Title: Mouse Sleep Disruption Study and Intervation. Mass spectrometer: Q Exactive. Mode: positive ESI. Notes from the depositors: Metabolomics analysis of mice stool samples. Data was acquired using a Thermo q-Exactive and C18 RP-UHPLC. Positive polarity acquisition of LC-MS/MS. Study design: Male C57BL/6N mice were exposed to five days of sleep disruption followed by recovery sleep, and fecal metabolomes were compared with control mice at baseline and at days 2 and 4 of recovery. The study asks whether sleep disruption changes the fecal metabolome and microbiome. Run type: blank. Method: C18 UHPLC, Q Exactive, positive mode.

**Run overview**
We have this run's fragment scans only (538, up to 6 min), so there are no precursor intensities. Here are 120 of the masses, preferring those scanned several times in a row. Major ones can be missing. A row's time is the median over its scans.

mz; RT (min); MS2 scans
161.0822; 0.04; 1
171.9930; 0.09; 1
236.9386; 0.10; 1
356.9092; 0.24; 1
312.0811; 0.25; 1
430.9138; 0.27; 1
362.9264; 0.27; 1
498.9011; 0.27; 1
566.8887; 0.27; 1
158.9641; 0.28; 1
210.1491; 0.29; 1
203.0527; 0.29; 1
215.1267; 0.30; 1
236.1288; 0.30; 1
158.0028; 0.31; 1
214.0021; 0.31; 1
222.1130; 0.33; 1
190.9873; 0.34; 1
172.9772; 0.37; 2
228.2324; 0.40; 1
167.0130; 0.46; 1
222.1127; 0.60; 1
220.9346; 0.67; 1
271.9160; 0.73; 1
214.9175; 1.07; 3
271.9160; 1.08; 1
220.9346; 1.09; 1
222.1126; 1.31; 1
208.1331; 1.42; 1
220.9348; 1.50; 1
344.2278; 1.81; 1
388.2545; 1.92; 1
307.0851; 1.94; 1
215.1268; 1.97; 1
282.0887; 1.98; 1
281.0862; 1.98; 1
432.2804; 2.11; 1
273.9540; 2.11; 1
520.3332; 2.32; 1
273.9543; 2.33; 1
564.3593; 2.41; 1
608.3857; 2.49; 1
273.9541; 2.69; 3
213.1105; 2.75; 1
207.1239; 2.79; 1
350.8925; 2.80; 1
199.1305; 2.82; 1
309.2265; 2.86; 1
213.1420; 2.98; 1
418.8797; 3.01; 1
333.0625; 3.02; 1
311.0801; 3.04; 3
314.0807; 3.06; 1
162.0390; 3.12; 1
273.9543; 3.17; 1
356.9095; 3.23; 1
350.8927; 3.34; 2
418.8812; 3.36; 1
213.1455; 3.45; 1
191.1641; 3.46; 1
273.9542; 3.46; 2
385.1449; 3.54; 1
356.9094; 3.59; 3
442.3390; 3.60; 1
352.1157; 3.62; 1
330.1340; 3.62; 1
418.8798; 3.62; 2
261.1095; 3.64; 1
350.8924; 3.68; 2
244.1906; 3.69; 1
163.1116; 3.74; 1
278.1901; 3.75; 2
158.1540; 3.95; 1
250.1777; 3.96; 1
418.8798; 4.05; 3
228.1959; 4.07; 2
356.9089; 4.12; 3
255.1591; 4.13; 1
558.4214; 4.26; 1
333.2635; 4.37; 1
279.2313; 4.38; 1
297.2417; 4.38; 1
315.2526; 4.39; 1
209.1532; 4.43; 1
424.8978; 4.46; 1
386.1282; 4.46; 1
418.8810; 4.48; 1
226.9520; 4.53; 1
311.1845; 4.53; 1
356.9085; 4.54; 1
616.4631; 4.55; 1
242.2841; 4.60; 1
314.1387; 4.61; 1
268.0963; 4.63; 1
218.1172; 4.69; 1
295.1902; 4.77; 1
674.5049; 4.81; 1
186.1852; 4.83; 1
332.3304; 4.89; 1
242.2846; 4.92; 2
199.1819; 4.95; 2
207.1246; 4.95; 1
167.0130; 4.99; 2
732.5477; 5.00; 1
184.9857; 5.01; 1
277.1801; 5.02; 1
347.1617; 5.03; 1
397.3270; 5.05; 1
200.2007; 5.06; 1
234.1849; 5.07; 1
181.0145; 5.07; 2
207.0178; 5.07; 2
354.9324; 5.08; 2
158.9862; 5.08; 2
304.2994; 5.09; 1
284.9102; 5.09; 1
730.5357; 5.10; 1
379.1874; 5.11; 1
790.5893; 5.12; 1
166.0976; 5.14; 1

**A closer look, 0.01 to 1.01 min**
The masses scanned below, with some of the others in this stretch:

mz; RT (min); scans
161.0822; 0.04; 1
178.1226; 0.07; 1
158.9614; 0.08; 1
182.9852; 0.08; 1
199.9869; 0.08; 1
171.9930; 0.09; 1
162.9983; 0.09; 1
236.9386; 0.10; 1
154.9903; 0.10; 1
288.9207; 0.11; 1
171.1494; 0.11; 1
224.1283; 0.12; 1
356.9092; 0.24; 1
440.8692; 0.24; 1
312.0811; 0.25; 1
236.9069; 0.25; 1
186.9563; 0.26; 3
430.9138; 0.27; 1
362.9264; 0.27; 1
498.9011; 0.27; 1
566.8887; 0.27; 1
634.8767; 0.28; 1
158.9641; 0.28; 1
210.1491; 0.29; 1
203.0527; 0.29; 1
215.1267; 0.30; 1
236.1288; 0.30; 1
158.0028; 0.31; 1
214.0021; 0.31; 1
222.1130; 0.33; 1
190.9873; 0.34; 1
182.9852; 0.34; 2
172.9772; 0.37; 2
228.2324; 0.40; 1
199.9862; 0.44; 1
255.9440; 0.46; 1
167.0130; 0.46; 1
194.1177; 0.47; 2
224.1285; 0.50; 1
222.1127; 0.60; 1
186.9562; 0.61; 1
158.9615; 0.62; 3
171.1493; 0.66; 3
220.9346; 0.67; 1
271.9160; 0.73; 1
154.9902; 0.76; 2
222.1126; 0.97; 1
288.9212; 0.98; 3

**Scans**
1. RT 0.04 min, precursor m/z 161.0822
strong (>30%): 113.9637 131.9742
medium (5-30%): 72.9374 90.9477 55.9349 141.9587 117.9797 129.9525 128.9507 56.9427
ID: Likely inorganic or metal-containing ion.

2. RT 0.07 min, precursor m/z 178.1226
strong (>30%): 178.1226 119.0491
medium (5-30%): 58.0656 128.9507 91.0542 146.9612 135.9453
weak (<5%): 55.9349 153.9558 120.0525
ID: [M]+ of C11H16NO, probably trimethyl(phenacyl)azanium, C[N+](C)(C)CC(=O)c1ccccc1.
Annotated peaks:
58.0656 = C3H8N+ dimethyliminium
91.0542 = C7H7+ loss of C4H9NO
119.0491 = C8H7O+ (*CC(=O)c1ccccc1)
178.1226 = C11H16NO+ precursor
Candidates for C11H16NO [M]+, with the chance of each:
trimethyl(phenacyl)azanium, C[N+](C)(C)CC(=O)c1ccccc1 0.75
other 0.25

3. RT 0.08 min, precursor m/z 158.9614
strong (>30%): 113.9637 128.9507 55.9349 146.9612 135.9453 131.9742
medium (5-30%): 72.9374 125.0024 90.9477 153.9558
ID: Likely salt cluster ion.

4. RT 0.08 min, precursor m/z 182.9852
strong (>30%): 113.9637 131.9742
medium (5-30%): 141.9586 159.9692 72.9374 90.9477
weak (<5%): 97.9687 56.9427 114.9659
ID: Likely inorganic or metal-containing ion.

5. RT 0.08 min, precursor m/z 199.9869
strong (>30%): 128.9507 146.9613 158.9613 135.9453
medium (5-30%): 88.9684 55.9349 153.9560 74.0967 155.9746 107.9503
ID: Likely inorganic or metal-containing ion.

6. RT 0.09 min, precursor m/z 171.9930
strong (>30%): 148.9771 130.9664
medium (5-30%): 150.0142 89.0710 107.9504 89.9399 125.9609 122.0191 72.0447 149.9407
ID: Likely inorganic or metal-containing ion. A better scan would help confirm this.

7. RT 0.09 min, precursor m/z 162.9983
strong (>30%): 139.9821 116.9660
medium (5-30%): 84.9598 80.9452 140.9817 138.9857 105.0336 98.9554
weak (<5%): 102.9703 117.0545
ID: Likely inorganic or metal-containing ion.

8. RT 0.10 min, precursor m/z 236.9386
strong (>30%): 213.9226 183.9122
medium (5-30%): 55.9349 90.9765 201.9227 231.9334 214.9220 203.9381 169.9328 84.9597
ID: Likely inorganic or metal-containing ion.

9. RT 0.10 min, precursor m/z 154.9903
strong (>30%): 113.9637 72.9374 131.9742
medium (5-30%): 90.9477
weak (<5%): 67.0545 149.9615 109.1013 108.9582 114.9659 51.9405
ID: Likely inorganic or metal-containing ion.

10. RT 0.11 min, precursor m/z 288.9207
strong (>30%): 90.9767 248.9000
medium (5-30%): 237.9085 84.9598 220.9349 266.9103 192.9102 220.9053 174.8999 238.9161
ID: Likely inorganic or metal-containing ion.

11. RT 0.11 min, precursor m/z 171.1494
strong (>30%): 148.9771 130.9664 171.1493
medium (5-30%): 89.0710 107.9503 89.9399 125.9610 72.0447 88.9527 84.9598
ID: Tentative composition C9H19N2O+. Some main peaks are unassigned, so the spectrum may be mixed.

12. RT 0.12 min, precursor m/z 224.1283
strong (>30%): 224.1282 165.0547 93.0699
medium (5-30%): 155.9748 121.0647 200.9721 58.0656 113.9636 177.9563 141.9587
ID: The ion is C12H18NO3+.
Annotated peaks:
58.0656 = C3H8N+
93.0699 = C7H9+
121.0647 = C8H9O+
165.0547 = C9H9O3+ loss of C3H9N
224.1282 = C12H18NO3+ precursor

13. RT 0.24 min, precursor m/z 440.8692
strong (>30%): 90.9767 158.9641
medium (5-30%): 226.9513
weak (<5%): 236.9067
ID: Likely inorganic or metal-containing ion.

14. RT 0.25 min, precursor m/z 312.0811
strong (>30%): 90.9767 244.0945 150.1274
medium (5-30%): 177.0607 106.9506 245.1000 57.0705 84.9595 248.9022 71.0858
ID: No formula scored well. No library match.

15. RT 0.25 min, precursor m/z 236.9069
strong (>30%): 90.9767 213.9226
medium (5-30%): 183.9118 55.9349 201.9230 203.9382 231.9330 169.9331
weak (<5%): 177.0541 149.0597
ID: Likely inorganic or metal-containing ion.

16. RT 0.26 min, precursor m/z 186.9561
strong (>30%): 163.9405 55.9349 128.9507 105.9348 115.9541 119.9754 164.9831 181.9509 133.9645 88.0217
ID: Likely inorganic or metal-containing ion.

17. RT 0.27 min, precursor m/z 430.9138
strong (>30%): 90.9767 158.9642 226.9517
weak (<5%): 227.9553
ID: Likely salt cluster ion.

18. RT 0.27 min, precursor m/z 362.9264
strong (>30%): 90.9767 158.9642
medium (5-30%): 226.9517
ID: Likely salt cluster ion.

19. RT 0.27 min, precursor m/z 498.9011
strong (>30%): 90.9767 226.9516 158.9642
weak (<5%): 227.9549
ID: Likely salt cluster ion.

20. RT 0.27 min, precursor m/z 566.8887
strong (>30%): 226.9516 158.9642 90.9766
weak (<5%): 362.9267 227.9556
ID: Likely salt cluster ion.

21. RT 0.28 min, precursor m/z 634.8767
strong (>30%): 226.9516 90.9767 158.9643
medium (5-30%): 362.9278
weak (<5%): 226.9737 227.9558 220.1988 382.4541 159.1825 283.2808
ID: Likely salt cluster ion.

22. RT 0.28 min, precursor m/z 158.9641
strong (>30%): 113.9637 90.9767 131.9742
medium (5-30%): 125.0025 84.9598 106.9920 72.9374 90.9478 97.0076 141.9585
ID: Likely salt cluster ion.

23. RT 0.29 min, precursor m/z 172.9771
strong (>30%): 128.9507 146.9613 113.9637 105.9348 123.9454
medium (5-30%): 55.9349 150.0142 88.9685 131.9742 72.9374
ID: Likely inorganic or metal-containing ion.

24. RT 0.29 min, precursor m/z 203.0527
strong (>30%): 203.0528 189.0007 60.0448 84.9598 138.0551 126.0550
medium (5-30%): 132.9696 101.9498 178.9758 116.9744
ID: Tentative composition C6H12NaO6+. A better scan would help confirm this. Some main peaks are unassigned, so the spectrum may be mixed.

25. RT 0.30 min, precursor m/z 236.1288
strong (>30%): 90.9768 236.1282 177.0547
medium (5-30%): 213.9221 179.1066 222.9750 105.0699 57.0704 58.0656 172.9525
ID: Tentative composition C13H18NO3+.

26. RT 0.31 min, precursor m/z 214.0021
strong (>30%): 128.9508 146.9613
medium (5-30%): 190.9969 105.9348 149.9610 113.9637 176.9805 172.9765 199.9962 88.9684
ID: Likely inorganic or metal-containing ion.

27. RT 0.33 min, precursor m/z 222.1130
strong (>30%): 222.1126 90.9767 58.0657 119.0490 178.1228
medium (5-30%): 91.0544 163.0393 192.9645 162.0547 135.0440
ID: Tentative composition C12H16NO3+. A better scan would help confirm this.
Annotated peaks:
58.0657 = C3H8N+
91.0544 = C7H7+
119.0490 = C8H7O+
135.0440 = C8H7O2+ loss of C4H9NO
162.0547 = C9H8NO2+ loss of C3H8O
163.0393 = C9H7O3+ loss of C3H9N
178.1228 = C11H16NO+ loss of CO2
222.1126 = C12H16NO3+ precursor
Candidates for C12H16NO3 [M]+, with the chance of each:
C[N+](C)(C)CC(=O)c1ccc(C(=O)O)cc1 (in silico) 0.08
C[N+](C)(C)C(C(=O)O)C(=O)c1ccccc1 (in silico) 0.05
other 0.87

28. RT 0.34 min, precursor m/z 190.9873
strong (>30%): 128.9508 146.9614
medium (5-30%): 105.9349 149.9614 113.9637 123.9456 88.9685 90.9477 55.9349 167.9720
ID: Likely inorganic or metal-containing ion.

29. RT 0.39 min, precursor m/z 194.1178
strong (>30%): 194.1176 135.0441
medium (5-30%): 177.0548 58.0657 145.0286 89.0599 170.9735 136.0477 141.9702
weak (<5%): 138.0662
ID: The ion is C11H16NO2+. A better scan would help confirm this.
Annotated peaks:
58.0657 = C3H8N+
135.0441 = C8H7O2+ loss of C3H9N
194.1176 = C11H16NO2+ precursor

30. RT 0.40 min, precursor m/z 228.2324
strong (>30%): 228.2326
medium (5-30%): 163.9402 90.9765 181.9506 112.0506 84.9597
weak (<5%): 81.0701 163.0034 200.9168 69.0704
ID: Likely inorganic or metal-containing ion. A better scan would help confirm this.

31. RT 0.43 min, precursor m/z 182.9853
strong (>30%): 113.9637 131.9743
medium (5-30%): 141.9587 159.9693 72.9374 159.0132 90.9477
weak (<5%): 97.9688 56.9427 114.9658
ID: Likely inorganic or metal-containing ion.

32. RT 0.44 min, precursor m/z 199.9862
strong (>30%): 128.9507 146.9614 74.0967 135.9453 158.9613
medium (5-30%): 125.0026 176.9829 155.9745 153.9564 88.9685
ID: Likely inorganic or metal-containing ion.

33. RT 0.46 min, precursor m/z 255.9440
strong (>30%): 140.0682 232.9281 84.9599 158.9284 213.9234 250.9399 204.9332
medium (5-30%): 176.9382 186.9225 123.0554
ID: Likely inorganic or metal-containing ion.

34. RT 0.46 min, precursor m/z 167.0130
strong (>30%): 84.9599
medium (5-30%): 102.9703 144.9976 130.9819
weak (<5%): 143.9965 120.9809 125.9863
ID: Likely inorganic or metal-containing ion.

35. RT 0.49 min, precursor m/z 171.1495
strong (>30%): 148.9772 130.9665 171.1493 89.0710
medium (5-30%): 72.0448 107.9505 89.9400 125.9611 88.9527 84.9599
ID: Tentative composition C9H19N2O+. Some main peaks are unassigned, so the spectrum may be mixed.

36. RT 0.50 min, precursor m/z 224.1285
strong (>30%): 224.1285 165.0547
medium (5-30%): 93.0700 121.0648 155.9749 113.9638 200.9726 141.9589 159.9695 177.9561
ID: The ion is C12H18NO3+.
Annotated peaks:
93.0700 = C7H9+
121.0648 = C8H9O+
165.0547 = C9H9O3+ loss of C3H9N
224.1285 = C12H18NO3+ precursor

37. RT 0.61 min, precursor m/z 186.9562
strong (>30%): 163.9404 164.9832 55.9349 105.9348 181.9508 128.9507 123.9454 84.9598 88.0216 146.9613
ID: Likely inorganic or metal-containing ion.

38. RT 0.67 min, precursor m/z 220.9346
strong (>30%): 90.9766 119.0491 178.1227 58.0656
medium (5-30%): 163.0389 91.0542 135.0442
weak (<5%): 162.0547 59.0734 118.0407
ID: No formula scored well. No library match.

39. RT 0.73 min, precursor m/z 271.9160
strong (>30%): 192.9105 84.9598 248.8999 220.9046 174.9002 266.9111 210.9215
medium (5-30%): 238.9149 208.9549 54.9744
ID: Likely inorganic or metal-containing ion.

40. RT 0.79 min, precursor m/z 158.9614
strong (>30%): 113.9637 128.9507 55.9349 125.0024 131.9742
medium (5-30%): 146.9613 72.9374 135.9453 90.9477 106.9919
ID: Likely salt cluster ion.

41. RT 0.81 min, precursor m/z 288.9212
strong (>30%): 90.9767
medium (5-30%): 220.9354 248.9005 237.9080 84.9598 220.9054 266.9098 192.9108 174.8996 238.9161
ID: Likely inorganic or metal-containing ion.

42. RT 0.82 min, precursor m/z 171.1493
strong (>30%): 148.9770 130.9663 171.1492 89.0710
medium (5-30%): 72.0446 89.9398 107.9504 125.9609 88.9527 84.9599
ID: Tentative composition C9H19N2O+. Some main peaks are unassigned, so the spectrum may be mixed.

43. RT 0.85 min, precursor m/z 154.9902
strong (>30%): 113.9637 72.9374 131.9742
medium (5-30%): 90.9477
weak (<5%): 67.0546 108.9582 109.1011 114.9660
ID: Likely inorganic or metal-containing ion.

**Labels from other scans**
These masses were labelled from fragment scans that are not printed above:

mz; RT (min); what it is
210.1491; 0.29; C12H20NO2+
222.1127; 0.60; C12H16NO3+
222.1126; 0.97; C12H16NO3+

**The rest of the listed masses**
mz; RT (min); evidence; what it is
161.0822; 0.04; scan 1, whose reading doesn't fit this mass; unassigned
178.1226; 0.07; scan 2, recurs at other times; likely trimethyl(phenacyl)azanium, C11H16NO [M]+ (perhaps background, or a peak's tail)
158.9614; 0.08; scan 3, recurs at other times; probably a salt cluster ion (perhaps background, or a peak's tail)
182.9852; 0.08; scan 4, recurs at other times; probably an inorganic or metal-containing ion (perhaps background, or a peak's tail)
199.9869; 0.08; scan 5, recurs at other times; probably an inorganic or metal-containing ion (perhaps background, or a peak's tail)
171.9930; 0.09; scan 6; probably an inorganic or metal-containing ion
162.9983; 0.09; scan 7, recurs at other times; probably an inorganic or metal-containing ion (perhaps background, or a peak's tail)
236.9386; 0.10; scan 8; probably an inorganic or metal-containing ion
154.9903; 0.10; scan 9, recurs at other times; probably an inorganic or metal-containing ion (perhaps background, or a peak's tail)
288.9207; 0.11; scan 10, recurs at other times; probably an inorganic or metal-containing ion (perhaps background, or a peak's tail)
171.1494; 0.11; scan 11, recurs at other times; tentatively C9H19N2O+ (the spectrum may be mixed) (perhaps background, or a peak's tail)
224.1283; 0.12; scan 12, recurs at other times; C12H18NO3+ (perhaps background, or a peak's tail)
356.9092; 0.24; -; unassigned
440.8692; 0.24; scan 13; probably an inorganic or metal-containing ion
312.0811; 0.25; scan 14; unassigned
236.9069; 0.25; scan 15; probably an inorganic or metal-containing ion
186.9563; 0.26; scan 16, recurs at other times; probably an inorganic or metal-containing ion (perhaps background, or a peak's tail)
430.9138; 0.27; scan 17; probably a salt cluster ion
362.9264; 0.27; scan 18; probably a salt cluster ion
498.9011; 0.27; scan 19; probably a salt cluster ion
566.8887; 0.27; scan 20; probably a salt cluster ion
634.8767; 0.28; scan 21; probably a salt cluster ion
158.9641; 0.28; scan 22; probably a salt cluster ion
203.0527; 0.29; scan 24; tentatively C6H12NaO6+ (the spectrum may be mixed)
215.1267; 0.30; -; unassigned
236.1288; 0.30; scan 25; tentatively C13H18NO3+
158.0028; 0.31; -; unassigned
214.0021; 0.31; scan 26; probably an inorganic or metal-containing ion
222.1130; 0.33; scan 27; tentatively C12H16NO3+
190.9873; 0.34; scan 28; probably an inorganic or metal-containing ion
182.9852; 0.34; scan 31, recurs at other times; probably an inorganic or metal-containing ion (perhaps background, or a peak's tail)
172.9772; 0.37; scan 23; probably an inorganic or metal-containing ion
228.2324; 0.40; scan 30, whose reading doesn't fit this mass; unassigned
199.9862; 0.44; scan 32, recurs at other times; probably an inorganic or metal-containing ion (perhaps background, or a peak's tail)
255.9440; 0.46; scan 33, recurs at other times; probably an inorganic or metal-containing ion (perhaps background, or a peak's tail)
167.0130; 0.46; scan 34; probably an inorganic or metal-containing ion
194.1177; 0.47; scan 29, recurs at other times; probably C11H16NO2+ (perhaps background, or a peak's tail)
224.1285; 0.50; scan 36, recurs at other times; C12H18NO3+ (perhaps background, or a peak's tail)
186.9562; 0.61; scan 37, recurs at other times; probably an inorganic or metal-containing ion (perhaps background, or a peak's tail)
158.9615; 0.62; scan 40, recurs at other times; probably a salt cluster ion (perhaps background, or a peak's tail)
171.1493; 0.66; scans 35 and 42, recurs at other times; tentatively C9H19N2O+ (the spectrum may be mixed) (perhaps background, or a peak's tail)
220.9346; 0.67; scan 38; unassigned
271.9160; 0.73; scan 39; probably an inorganic or metal-containing ion
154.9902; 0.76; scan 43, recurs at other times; probably an inorganic or metal-containing ion (perhaps background, or a peak's tail)
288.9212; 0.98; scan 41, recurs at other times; probably an inorganic or metal-containing ion (perhaps background, or a peak's tail)